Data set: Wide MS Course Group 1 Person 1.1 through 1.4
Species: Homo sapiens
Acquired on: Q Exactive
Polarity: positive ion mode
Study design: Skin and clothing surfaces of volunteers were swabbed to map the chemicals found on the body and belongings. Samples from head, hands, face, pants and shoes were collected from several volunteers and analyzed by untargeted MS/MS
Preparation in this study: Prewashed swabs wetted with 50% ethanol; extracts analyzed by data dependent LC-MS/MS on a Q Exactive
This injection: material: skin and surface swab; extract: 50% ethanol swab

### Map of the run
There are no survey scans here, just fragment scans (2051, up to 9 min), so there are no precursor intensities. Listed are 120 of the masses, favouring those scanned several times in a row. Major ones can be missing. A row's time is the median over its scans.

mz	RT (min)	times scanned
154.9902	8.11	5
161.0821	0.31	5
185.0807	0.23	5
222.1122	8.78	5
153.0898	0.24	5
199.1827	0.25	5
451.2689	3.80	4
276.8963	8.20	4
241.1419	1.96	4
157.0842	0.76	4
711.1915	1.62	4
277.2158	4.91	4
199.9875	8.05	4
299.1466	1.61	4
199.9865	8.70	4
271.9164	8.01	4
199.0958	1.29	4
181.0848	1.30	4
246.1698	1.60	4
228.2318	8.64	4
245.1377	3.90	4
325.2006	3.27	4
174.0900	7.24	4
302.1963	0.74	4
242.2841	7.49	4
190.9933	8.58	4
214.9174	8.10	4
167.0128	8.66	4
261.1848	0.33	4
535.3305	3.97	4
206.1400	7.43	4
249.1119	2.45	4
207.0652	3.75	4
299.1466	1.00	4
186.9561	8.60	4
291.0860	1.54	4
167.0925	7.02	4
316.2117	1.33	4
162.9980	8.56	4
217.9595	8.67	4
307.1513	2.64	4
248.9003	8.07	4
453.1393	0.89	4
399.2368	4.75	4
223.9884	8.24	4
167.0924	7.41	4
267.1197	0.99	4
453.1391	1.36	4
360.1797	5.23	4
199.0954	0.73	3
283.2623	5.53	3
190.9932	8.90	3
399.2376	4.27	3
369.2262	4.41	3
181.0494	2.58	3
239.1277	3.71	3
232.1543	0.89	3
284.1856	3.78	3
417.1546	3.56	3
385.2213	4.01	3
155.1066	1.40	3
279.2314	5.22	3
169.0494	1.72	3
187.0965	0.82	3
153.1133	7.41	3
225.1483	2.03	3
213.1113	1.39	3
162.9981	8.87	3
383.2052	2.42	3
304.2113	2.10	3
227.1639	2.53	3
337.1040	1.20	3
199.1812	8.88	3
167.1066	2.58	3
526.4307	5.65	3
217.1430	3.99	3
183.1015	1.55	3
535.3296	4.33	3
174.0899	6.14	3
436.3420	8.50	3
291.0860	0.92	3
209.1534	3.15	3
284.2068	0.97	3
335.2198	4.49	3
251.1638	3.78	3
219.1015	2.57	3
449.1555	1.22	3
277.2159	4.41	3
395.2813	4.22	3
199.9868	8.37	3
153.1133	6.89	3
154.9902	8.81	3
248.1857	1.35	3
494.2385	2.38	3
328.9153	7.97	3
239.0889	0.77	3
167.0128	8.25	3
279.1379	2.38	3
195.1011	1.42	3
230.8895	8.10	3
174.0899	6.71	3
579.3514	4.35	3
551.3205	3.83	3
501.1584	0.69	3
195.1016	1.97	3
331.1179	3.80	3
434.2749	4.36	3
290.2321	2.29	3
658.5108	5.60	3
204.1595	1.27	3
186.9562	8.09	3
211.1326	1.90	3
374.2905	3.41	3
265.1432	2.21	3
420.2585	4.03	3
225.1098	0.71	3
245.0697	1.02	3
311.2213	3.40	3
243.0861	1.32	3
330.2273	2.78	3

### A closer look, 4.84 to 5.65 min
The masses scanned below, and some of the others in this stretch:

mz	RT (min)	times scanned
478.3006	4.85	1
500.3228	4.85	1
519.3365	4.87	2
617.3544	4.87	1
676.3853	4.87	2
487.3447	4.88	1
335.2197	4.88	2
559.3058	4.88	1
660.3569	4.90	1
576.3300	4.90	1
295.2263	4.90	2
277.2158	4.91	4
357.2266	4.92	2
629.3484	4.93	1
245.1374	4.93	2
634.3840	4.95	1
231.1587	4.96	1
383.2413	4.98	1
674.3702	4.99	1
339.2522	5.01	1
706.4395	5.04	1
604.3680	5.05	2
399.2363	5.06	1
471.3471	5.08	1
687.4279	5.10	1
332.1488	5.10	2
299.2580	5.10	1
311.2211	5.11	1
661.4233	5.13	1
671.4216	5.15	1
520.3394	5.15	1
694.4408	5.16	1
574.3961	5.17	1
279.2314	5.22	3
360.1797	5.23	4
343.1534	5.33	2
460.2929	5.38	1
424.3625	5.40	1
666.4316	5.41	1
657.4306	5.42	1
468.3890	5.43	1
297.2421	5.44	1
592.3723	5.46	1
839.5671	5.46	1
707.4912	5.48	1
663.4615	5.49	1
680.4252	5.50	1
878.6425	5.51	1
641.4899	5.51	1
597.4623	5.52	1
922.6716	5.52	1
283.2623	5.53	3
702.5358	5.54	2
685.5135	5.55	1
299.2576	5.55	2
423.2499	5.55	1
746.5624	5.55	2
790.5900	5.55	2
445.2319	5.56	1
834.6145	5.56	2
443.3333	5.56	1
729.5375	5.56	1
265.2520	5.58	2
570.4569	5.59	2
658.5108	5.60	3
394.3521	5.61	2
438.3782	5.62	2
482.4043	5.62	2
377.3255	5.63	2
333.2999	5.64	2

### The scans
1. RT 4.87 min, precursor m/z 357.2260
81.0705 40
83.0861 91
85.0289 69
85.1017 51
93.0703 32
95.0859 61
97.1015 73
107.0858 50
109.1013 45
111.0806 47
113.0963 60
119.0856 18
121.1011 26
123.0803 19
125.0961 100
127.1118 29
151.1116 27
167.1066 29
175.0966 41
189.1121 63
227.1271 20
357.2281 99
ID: Tentative formulas, best first: C19H33O6+ 0.67. The first would be C19H32O6 as [M+H]+. Assuming C19H33O6+: fragment formulas: 227.1271 C12H19O4+, 189.1121 C9H17O4+, 175.0966 C8H15O4+, 167.1066 C10H15O2+, 151.1116 C10H15O+, 127.1118 C8H15O+, 119.0856 C9H11+, 113.0963 C7H13O+, 111.0806 C7H11O+, 109.1013 C8H13+, 107.0858 C8H11+, 97.1015 C7H13+, 95.0859 C7H11+, 93.0703 C7H9+, 85.1017 C6H13+, 85.0289 C4H5O2+, 83.0861 C6H11+, 81.0705 C6H9+. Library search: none.

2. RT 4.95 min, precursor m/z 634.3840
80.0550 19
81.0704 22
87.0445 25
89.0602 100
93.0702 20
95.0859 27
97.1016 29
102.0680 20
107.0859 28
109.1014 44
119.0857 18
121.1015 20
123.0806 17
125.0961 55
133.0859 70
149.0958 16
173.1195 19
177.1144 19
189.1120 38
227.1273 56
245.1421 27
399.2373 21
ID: Small ions: 133.0859 C6H13O3+, 119.0857 C9H11+, 109.1014 C8H13+, 107.0859 C8H11+, 97.1016 C7H13+, 95.0859 C7H11+, 93.0702 C7H9+, 89.0602 C4H9O2+, 87.0445 C4H7O2+, 81.0704 C6H9+. No confident formula. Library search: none.

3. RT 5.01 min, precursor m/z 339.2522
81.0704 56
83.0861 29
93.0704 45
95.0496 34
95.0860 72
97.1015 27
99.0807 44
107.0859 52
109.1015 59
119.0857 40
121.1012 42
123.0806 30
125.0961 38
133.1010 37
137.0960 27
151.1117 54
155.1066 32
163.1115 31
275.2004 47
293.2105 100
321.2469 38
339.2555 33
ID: A weak lead: FA 18:3;O2 ethyl ester, C20H34O4, [M+H]+. (p = 0.51).
Assigned peaks:
81.0704: C6H9+
83.0861: C6H11+
93.0704: C7H9+
95.0496: C6H7O+
95.0860: C7H11+
97.1015: C7H13+
99.0807: C6H11O+
107.0859: C8H11+
109.1015: C8H13+
119.0857: C9H11+
133.1010: C10H13+
137.0960: C9H13O+
151.1117: C10H15O+ (C10H20O3 lost)
155.1066: C9H15O2+ (C11H20O2 lost)
163.1115: C11H15O+ (C9H20O3 lost)
275.2004: C18H27O2+
293.2105: C18H29O3+ (C2H6O lost)
339.2555: C20H35O4+ precursor

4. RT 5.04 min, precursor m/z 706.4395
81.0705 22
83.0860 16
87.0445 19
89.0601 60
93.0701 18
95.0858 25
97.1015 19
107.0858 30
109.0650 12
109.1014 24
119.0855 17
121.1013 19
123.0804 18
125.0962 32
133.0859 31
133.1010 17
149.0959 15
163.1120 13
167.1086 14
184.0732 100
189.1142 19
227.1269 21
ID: Small ions: 163.1120 C11H15O+, 149.0959 C10H13O+, 133.1010 C10H13+, 133.0859 C6H13O3+, 119.0855 C9H11+, 109.1014 C8H13+, 109.0650 C7H9O+, 107.0858 C8H11+, 97.1015 C7H13+, 95.0858 C7H11+, 93.0701 C7H9+, 89.0601 C4H9O2+, 87.0445 C4H7O2+, 83.0860 C6H11+, 81.0705 C6H9+. No confident formula. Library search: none.

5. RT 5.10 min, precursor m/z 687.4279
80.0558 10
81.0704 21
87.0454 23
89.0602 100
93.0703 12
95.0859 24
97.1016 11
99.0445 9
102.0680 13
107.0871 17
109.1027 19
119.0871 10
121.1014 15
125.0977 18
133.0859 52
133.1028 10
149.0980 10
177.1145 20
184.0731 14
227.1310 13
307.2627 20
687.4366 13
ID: Small ions: 133.0859 C6H13O3+, 99.0445 C5H7O2+, 97.1016 C7H13+, 95.0859 C7H11+, 93.0703 C7H9+, 89.0602 C4H9O2+, 81.0704 C6H9+. No confident formula. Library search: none.

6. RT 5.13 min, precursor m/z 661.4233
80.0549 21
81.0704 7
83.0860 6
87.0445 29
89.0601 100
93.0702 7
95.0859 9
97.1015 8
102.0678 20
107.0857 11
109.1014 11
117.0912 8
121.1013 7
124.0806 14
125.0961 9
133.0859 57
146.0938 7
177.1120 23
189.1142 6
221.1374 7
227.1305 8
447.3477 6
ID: Small ions: 133.0859 C6H13O3+, 117.0912 C6H13O2+, 109.1014 C8H13+, 107.0857 C8H11+, 97.1015 C7H13+, 95.0859 C7H11+, 93.0702 C7H9+, 89.0601 C4H9O2+, 87.0445 C4H7O2+, 83.0860 C6H11+, 81.0704 C6H9+. No confident formula. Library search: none.

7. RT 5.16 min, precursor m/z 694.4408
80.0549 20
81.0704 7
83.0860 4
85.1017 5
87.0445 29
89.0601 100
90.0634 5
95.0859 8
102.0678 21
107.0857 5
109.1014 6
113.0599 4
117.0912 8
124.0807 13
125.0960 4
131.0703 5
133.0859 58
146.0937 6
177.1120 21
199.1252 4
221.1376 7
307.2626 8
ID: Small ions: 133.0859 C6H13O3+, 131.0703 C6H11O3+, 117.0912 C6H13O2+, 109.1014 C8H13+, 107.0857 C8H11+, 95.0859 C7H11+, 89.0601 C4H9O2+, 87.0445 C4H7O2+, 81.0704 C6H9+. No confident formula. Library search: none.

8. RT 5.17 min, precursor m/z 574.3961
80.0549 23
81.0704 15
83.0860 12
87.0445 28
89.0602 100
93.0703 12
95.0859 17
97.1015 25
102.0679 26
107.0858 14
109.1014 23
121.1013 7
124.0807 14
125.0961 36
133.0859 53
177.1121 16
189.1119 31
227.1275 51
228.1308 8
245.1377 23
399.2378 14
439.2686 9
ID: Small ions: 133.0859 C6H13O3+, 109.1014 C8H13+, 107.0858 C8H11+, 97.1015 C7H13+, 95.0859 C7H11+, 93.0703 C7H9+, 89.0602 C4H9O2+, 87.0445 C4H7O2+, 83.0860 C6H11+, 81.0704 C6H9+. Tentative formulas, best first: C30H56NO9+ 0.23. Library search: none.

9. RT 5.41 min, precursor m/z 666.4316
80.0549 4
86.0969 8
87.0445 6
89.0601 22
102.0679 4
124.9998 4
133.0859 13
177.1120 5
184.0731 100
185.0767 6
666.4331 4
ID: A weak lead: PC 25:1;O2, C33H64NO10P, [M+H]+. (p = 0.54).
Assigned peaks:
86.0969: C5H12N+
87.0445: C4H7O2+
89.0601: C4H9O2+
124.9998: C2H6O4P+
133.0859: C6H13O3+
177.1120: C8H17O4+
184.0731: C5H15NO4P+
666.4331: C33H65NO10P+ precursor

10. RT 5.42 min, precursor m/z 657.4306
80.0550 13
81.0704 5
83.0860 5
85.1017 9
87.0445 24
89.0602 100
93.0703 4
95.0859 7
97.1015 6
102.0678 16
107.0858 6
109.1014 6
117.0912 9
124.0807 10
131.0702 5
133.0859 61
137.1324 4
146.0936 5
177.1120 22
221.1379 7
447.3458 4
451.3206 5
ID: Small ions: 133.0859 C6H13O3+, 117.0912 C6H13O2+, 109.1014 C8H13+, 107.0858 C8H11+, 97.1015 C7H13+, 95.0859 C7H11+, 89.0602 C4H9O2+, 87.0445 C4H7O2+, 85.1017 C6H13+, 83.0860 C6H11+, 81.0704 C6H9+. Tentative formulas, best first: C34H61N2O10+ 0.25. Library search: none.

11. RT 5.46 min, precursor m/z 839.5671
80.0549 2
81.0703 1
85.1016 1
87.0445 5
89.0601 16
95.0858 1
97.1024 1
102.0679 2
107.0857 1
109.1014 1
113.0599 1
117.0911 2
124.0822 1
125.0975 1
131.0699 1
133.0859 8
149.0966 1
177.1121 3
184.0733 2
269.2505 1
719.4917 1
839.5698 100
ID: Likely formula C41H84O15 ([M+Na]+, ion C41H84NaO15+). This ion alone may not settle the call. (p = 0.72).
Assigned peaks:
81.0703: C6H9+
85.1016: C6H13+
87.0445: C4H7O2+
89.0601: C4H9O2+
95.0858: C7H11+
107.0857: C8H11+
109.1014: C8H13+
113.0599: C6H9O2+
117.0911: C6H13O2+
131.0699: C6H11O3+
133.0859: C6H13O3+
149.0966: C10H13O+
177.1121: C8H17O4+
839.5698: C41H84NaO15+ precursor

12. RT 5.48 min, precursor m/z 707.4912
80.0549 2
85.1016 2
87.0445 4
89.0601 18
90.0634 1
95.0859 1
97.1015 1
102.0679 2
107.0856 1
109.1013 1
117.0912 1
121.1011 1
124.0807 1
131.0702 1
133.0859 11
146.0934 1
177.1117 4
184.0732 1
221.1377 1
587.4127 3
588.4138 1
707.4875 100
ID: Likely formula C35H72O12 ([M+Na]+, ion C35H72NaO12+). This ion alone may not settle the call. (p = 0.75).
Assigned peaks:
85.1016: C6H13+
87.0445: C4H7O2+
89.0601: C4H9O2+
95.0859: C7H11+
97.1015: C7H13+
107.0856: C8H11+
109.1013: C8H13+
117.0912: C6H13O2+
131.0702: C6H11O3+
133.0859: C6H13O3+
177.1117: C8H17O4+
221.1377: C10H21O5+
587.4127: C30H60NaO9+ (C5H12O3 lost)
707.4875: C35H72NaO12+ precursor

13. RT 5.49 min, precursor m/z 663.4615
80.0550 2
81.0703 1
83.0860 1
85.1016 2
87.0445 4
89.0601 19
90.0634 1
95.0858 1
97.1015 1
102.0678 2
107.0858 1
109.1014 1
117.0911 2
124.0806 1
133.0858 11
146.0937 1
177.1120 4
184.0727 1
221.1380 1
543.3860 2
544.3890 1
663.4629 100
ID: Likely formula C33H68O11 ([M+Na]+, ion C33H68NaO11+). This ion alone may not settle the call. (p = 0.75).
Assigned peaks:
81.0703: C6H9+
83.0860: C6H11+
85.1016: C6H13+
87.0445: C4H7O2+
89.0601: C4H9O2+
95.0858: C7H11+
97.1015: C7H13+
107.0858: C8H11+
109.1014: C8H13+
117.0911: C6H13O2+
133.0858: C6H13O3+
177.1120: C8H17O4+
221.1380: C10H21O5+
543.3860: C28H56NaO8+ (C5H12O3 lost)
663.4629: C33H68NaO11+ precursor

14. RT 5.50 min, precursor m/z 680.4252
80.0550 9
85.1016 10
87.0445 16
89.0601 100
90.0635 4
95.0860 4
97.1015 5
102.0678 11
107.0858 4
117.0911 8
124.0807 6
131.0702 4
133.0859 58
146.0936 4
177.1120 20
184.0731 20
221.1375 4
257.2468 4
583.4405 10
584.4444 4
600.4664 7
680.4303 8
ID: [M+NH4]+ of C30H62O13S; a weak lead is CCCCCCCCCCCCOCCOCCOCCOCCOCCOCCOCCOCCOCCOS(=O)(=O)O or something close to it. This scan alone may not settle the call. (p = 0.52).
Assigned peaks:
85.1016: C6H13+
87.0445: C4H7O2+
89.0601: C4H9O2+
97.1015: C7H13+
117.0911: C6H13O2+
133.0859: C6H13O3+
177.1120: C8H17O4+
221.1375: C10H21O5+
583.4405: C30H63O10+ (H3NO3S lost)
680.4303: C30H66NO13S+ precursor

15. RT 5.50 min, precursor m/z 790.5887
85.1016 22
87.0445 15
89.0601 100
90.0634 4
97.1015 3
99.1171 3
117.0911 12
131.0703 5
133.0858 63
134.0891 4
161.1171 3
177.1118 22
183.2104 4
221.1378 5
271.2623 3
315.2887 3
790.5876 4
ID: Likely formula C39H80O14 ([M+NH4]+, ion C39H84NO14+). (p = 0.84).
Assigned peaks:
85.1016: C6H13+
87.0445: C4H7O2+
89.0601: C4H9O2+
117.0911: C6H13O2+
131.0703: C6H11O3+
133.0858: C6H13O3+
177.1118: C8H17O4+
221.1378: C10H21O5+
790.5876: C39H84NO14+ precursor
Candidates for C39H80O14 [M+NH4]+, with the chance of each:
CCCCCCCCCCCCCOCCOCCOCCOCCOCCOCCOCCOCCOCCOCCOCCOCCOCCO: 0.45
CC(C)CCCCCCCCCCOCCOCCOCCOCCOCCOCCOCCOCCOCCOCCOCCOCCOCCO: 0.05
other: 0.50

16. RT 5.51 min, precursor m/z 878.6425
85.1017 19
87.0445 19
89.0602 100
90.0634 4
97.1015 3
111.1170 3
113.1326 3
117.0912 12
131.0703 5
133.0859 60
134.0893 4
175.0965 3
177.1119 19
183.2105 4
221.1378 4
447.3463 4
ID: Likely formula C43H88O16 ([M+NH4]+, ion C43H92NO16+). (p = 0.71).
Assigned peaks:
85.1017: C6H13+
87.0445: C4H7O2+
89.0602: C4H9O2+
117.0912: C6H13O2+
131.0703: C6H11O3+
133.0859: C6H13O3+
177.1119: C8H17O4+
Candidates for C43H88O16 [M+NH4]+, with the chance of each:
CCCCCCCCCCCCCOCCOCCOCCOCCOCCOCCOCCOCCOCCOCCOCCOCCOCCOCCOCCO: 0.36
CC(C)CCCCCCCCCCOCCOCCOCCOCCOCCOCCOCCOCCOCCOCCOCCOCCOCCOCCOCCO: 0.07
other: 0.57

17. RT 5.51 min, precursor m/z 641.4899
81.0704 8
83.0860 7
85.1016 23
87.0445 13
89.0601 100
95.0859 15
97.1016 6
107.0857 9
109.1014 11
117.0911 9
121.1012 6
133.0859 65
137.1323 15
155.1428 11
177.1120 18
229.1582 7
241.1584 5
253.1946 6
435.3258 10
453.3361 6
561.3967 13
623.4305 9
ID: Small ions: 137.1323 C10H17+, 133.0859 C6H13O3+, 117.0911 C6H13O2+, 109.1014 C8H13+, 107.0857 C8H11+, 97.1016 C7H13+, 95.0859 C7H11+, 89.0601 C4H9O2+, 87.0445 C4H7O2+, 85.1016 C6H13+, 83.0860 C6H11+, 81.0704 C6H9+. No confident formula. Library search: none.

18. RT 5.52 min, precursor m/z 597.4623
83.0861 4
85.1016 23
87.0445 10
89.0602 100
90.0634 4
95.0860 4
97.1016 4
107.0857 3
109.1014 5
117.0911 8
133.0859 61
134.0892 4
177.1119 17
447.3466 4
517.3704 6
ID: Small ions: 133.0859 C6H13O3+, 117.0911 C6H13O2+, 89.0602 C4H9O2+, 87.0445 C4H7O2+, 85.1016 C6H13+. No confident formula. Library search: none.

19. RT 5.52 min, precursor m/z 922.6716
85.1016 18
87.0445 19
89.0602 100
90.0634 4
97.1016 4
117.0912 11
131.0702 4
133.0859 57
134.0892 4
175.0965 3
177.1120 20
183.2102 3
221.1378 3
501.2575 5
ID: Likely formula C45H92O17 ([M+NH4]+, ion C45H96NO17+). (p = 0.85).
Assigned peaks:
85.1016: C6H13+
87.0445: C4H7O2+
89.0602: C4H9O2+
117.0912: C6H13O2+
131.0702: C6H11O3+
133.0859: C6H13O3+
177.1120: C8H17O4+
Candidates for C45H92O17 [M+NH4]+, with the chance of each:
CCCCCCCCCCCCCOCCOCCOCCOCCOCCOCCOCCOCCOCCOCCOCCOCCOCCOCCOCCOCCO: 0.41
CC(C)CCCCCCCCCCOCCOCCOCCOCCOCCOCCOCCOCCOCCOCCOCCOCCOCCOCCOCCOCCO: 0.03
other: 0.56

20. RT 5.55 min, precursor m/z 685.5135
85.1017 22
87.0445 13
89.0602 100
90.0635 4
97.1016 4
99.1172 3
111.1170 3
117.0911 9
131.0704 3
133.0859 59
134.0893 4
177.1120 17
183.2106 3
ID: Small ions: 133.0859 C6H13O3+, 117.0911 C6H13O2+, 89.0602 C4H9O2+, 87.0445 C4H7O2+, 85.1017 C6H13+. No confident formula. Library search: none.

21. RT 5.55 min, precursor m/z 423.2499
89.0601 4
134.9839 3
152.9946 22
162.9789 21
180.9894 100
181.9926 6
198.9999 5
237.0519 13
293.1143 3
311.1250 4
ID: [M+H]+ of C20H39O7P, probably dibutyl 2-dibutoxyphosphorylbutanedioate, CCCCOC(=O)CC(C(=O)OCCCC)P(=O)(OCCCC)OCCCC. (p = 0.75).
Assigned peaks:
152.9946: C3H6O5P+
162.9789: C4H4O5P+
180.9894: C4H6O6P+
198.9999: C4H8O7P+
237.0519: C8H14O6P+ (C12H26O lost)
Candidates for C20H39O7P [M+H]+, with the chance of each:
dibutyl 2-dibutoxyphosphorylbutanedioate, CCCCOC(=O)CC(C(=O)OCCCC)P(=O)(OCCCC)OCCCC: 0.75
other: 0.25

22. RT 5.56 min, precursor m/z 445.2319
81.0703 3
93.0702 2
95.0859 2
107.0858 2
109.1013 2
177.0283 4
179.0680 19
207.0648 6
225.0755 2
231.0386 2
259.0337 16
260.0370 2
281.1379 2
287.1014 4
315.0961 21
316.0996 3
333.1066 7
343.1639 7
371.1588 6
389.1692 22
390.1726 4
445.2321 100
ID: Appears at about the same time as scan 21, and together they fit one molecule, C20H39O7P, as [M+H]+ there and [M+Na]+ here. Tentatively dibutyl 2-dibutoxyphosphorylbutanedioate, CCCCOC(=O)CC(C(=O)OCCCC)P(=O)(OCCCC)OCCCC (C20H39O7P, [M+Na]+). (p = 0.51).
Assigned peaks:
81.0703: C6H9+
93.0702: C7H9+
95.0859: C7H11+
107.0858: C8H11+
109.1013: C8H13+
177.0283: C4H11NaO4P+
179.0680: C8H12NaO3+
207.0648: C11H11O4+
231.0386: C7H13NaO5P+
259.0337: C8H13NaO6P+ (C12H26O lost)
287.1014: C11H21NaO5P+ (C9H18O2 lost)
315.0961: C12H21NaO6P+ (C8H18O lost)
333.1066: C12H23NaO7P+ (C8H16 lost)
343.1639: C15H29NaO5P+ (C5H10O2 lost)
371.1588: C16H29NaO6P+ (C4H10O lost)
389.1692: C16H31NaO7P+ (C4H8 lost)
445.2321: C20H39NaO7P+ precursor
Candidates for C20H39O7P [M+Na]+, with the chance of each:
dibutyl 2-dibutoxyphosphorylbutanedioate, CCCCOC(=O)CC(C(=O)OCCCC)P(=O)(OCCCC)OCCCC: 0.51
CC(C)COC(=O)CC(C(=O)OCC(C)C)P(=O)(OCC(C)C)OCC(C)C (in silico): 0.06
other: 0.43

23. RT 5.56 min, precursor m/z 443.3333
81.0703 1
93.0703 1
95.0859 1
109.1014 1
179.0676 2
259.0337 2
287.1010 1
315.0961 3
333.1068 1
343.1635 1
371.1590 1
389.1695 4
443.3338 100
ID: Ion formula C23H48NaO6+; adduct and structure open. This ion alone may not settle the call.

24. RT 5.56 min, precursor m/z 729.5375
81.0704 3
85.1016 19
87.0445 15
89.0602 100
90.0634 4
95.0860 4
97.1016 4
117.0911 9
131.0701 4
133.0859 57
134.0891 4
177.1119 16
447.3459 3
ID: Small ions: 133.0859 C6H13O3+, 117.0911 C6H13O2+, 89.0602 C4H9O2+, 87.0445 C4H7O2+, 85.1016 C6H13+. No confident formula. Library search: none.

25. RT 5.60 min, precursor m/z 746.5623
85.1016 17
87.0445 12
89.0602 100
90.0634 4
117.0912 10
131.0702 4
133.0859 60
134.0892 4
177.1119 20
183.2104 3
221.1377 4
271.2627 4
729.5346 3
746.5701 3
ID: [M+NH4]+ of C37H76O13; a weak lead is CCCCCCCCCCCCCOCCOCCOCCOCCOCCOCCOCCOCCOCCOCCOCCOCCO or something close to it. (p = 0.51).
Assigned peaks:
85.1016: C6H13+
87.0445: C4H7O2+
89.0602: C4H9O2+
117.0912: C6H13O2+
131.0702: C6H11O3+
133.0859: C6H13O3+
177.1119: C8H17O4+
746.5701: C37H80NO13+ precursor
Candidates for C37H76O13 [M+NH4]+, with the chance of each:
CCCCCCCCCCCCCOCCOCCOCCOCCOCCOCCOCCOCCOCCOCCOCCOCCO: 0.37
CC(C)CCCCCCCCCCOCCOCCOCCOCCOCCOCCOCCOCCOCCOCCOCCOCCO: 0.04
other: 0.59

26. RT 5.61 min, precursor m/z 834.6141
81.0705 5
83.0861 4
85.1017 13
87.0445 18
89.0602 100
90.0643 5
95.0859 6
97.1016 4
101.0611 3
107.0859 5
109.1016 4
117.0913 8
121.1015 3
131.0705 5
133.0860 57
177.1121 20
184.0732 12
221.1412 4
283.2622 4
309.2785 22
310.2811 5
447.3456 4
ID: [M+NH4]+ of C41H84O15; a weak lead is CCCCCCCCCCCCCOCCOCCOCCOCCOCCOCCOCCOCCOCCOCCOCCOCCOCCOCCO or something close to it. (p = 0.51).
Assigned peaks:
81.0705: C6H9+
83.0861: C6H11+
85.1017: C6H13+
87.0445: C4H7O2+
89.0602: C4H9O2+
95.0859: C7H11+
97.1016: C7H13+
107.0859: C8H11+
109.1016: C8H13+
117.0913: C6H13O2+
131.0705: C6H11O3+
133.0860: C6H13O3+
177.1121: C8H17O4+
309.2785: C20H37O2+
447.3456: C28H47O4+
Candidates for C41H84O15 [M+NH4]+, with the chance of each:
CCCCCCCCCCCCCOCCOCCOCCOCCOCCOCCOCCOCCOCCOCCOCCOCCOCCOCCO: 0.37
CC(C)CCCCCCCCCCOCCOCCOCCOCCOCCOCCOCCOCCOCCOCCOCCOCCOCCOCCO: 0.05
other: 0.58

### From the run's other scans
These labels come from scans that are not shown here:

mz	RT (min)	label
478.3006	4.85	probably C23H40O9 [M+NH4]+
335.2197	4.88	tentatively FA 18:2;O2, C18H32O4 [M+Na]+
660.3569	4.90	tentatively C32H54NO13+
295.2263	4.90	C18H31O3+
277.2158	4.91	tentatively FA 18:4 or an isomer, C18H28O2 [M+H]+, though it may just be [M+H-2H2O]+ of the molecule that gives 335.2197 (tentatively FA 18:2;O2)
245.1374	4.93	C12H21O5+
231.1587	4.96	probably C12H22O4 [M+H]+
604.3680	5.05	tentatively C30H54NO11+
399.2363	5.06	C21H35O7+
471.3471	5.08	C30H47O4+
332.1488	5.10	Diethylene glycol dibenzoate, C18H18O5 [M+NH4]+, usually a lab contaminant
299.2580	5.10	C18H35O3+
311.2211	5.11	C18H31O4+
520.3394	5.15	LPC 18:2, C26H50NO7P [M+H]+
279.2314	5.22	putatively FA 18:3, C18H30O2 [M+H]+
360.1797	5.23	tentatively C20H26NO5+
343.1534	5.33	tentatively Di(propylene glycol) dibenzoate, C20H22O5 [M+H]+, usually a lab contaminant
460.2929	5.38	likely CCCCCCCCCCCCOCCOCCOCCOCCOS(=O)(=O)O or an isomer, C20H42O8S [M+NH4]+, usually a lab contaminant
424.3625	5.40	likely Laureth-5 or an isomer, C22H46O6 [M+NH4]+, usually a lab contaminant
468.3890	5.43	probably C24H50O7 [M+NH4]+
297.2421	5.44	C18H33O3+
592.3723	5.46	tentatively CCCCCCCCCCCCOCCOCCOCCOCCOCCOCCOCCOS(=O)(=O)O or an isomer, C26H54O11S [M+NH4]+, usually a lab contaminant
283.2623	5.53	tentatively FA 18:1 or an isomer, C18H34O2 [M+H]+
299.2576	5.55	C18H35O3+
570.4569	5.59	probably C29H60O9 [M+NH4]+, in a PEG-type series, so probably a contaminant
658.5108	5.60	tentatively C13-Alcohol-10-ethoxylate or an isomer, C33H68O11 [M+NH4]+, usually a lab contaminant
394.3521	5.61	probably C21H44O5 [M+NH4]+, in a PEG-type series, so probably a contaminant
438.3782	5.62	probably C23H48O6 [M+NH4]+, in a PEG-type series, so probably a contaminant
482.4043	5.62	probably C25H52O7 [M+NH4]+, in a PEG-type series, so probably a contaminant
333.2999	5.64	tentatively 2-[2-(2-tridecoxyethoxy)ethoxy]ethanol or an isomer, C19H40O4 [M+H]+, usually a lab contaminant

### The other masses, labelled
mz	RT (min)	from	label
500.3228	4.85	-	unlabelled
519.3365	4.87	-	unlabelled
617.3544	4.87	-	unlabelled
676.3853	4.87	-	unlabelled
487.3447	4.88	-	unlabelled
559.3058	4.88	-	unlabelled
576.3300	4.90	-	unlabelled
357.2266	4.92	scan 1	unlabelled
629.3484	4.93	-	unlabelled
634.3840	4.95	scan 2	unlabelled
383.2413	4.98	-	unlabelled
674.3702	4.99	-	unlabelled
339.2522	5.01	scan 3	tentatively FA 18:3;O2 ethyl ester, C20H34O4 [M+H]+
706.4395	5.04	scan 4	unlabelled
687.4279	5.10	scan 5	unlabelled
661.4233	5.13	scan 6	unlabelled
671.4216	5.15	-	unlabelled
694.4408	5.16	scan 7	unlabelled
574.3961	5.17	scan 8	unlabelled
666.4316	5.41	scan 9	tentatively PC 25:1;O2, C33H64NO10P [M+H]+
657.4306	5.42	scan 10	unlabelled
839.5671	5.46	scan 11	probably C41H84O15 [M+Na]+
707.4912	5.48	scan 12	probably C35H72O12 [M+Na]+
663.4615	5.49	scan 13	probably C33H68O11 [M+Na]+
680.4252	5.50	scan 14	tentatively CCCCCCCCCCCCOCCOCCOCCOCCOCCOCCOCCOCCOCCOS(=O)(=O)O or an isomer, C30H62O13S [M+NH4]+, usually a lab contaminant
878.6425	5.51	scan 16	probably C43H88O16 [M+NH4]+
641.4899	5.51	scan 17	unlabelled
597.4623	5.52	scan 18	unlabelled
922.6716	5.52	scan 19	probably C45H92O17 [M+NH4]+
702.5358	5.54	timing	probably [M+NH4]+ of the molecule that gives 707.4912 (C35H72O12)
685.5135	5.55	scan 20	unlabelled
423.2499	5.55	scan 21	likely dibutyl 2-dibutoxyphosphorylbutanedioate, C20H39O7P [M+H]+, usually a lab contaminant
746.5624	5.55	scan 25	tentatively CCCCCCCCCCCCCOCCOCCOCCOCCOCCOCCOCCOCCOCCOCCOCCOCCO or an isomer, C37H76O13 [M+NH4]+, usually a lab contaminant
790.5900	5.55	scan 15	probably C39H80O14 [M+NH4]+
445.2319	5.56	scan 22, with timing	probably [M+Na]+ of the molecule that gives 423.2499 (likely dibutyl 2-dibutoxyphosphorylbutanedioate), usually a lab contaminant
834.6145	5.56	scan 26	tentatively CCCCCCCCCCCCCOCCOCCOCCOCCOCCOCCOCCOCCOCCOCCOCCOCCOCCOCCO or an isomer, C41H84O15 [M+NH4]+, usually a lab contaminant
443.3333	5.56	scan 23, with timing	probably [M+Na]+ of the molecule that gives 438.3782 (C23H48O6), in a PEG-type series, so probably a contaminant
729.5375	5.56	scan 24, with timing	probably [M+H]+ of the molecule that gives 746.5624 (C37H76O13), usually a lab contaminant
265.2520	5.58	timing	probably [M+H-H2O]+ of the molecule that gives 283.2623 (tentatively FA 18:1 or an isomer)
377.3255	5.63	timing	probably [M+H]+ of the molecule that gives 394.3521 (C21H44O5), in a PEG-type series, so probably a contaminant

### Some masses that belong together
- At 5.48 min, 2 masses probably come from one molecule, C35H72O12: 707.4912 [M+Na]+ and 702.5358 [M+NH4]+.
- At 5.53 min, 2 masses probably come from one molecule, tentatively FA 18:1 or an isomer (C18H34O2): 283.2623 [M+H]+ and 265.2520 [M+H-H2O]+.
- At 5.55 min, 2 masses probably come from one molecule, likely dibutyl 2-dibutoxyphosphorylbutanedioate (C20H39O7P), usually a lab contaminant: 423.2499 [M+H]+ and 445.2319 [M+Na]+.
- At 5.55 min, 2 masses probably come from one molecule, tentatively CCCCCCCCCCCCCOCCOCCOCCOCCOCCOCCOCCOCCOCCOCCOCCOCCO or an isomer (C37H76O13), usually a lab contaminant: 746.5624 [M+NH4]+ and 729.5375 [M+H]+.
- At 5.61 min, 2 masses probably come from one molecule, C21H44O5, in a PEG-type series, so probably a contaminant: 394.3521 [M+NH4]+ and 377.3255 [M+H]+.
- At 5.62 min, 2 masses probably come from one molecule, C23H48O6, in a PEG-type series, so probably a contaminant: 438.3782 [M+NH4]+ and 443.3333 [M+Na]+.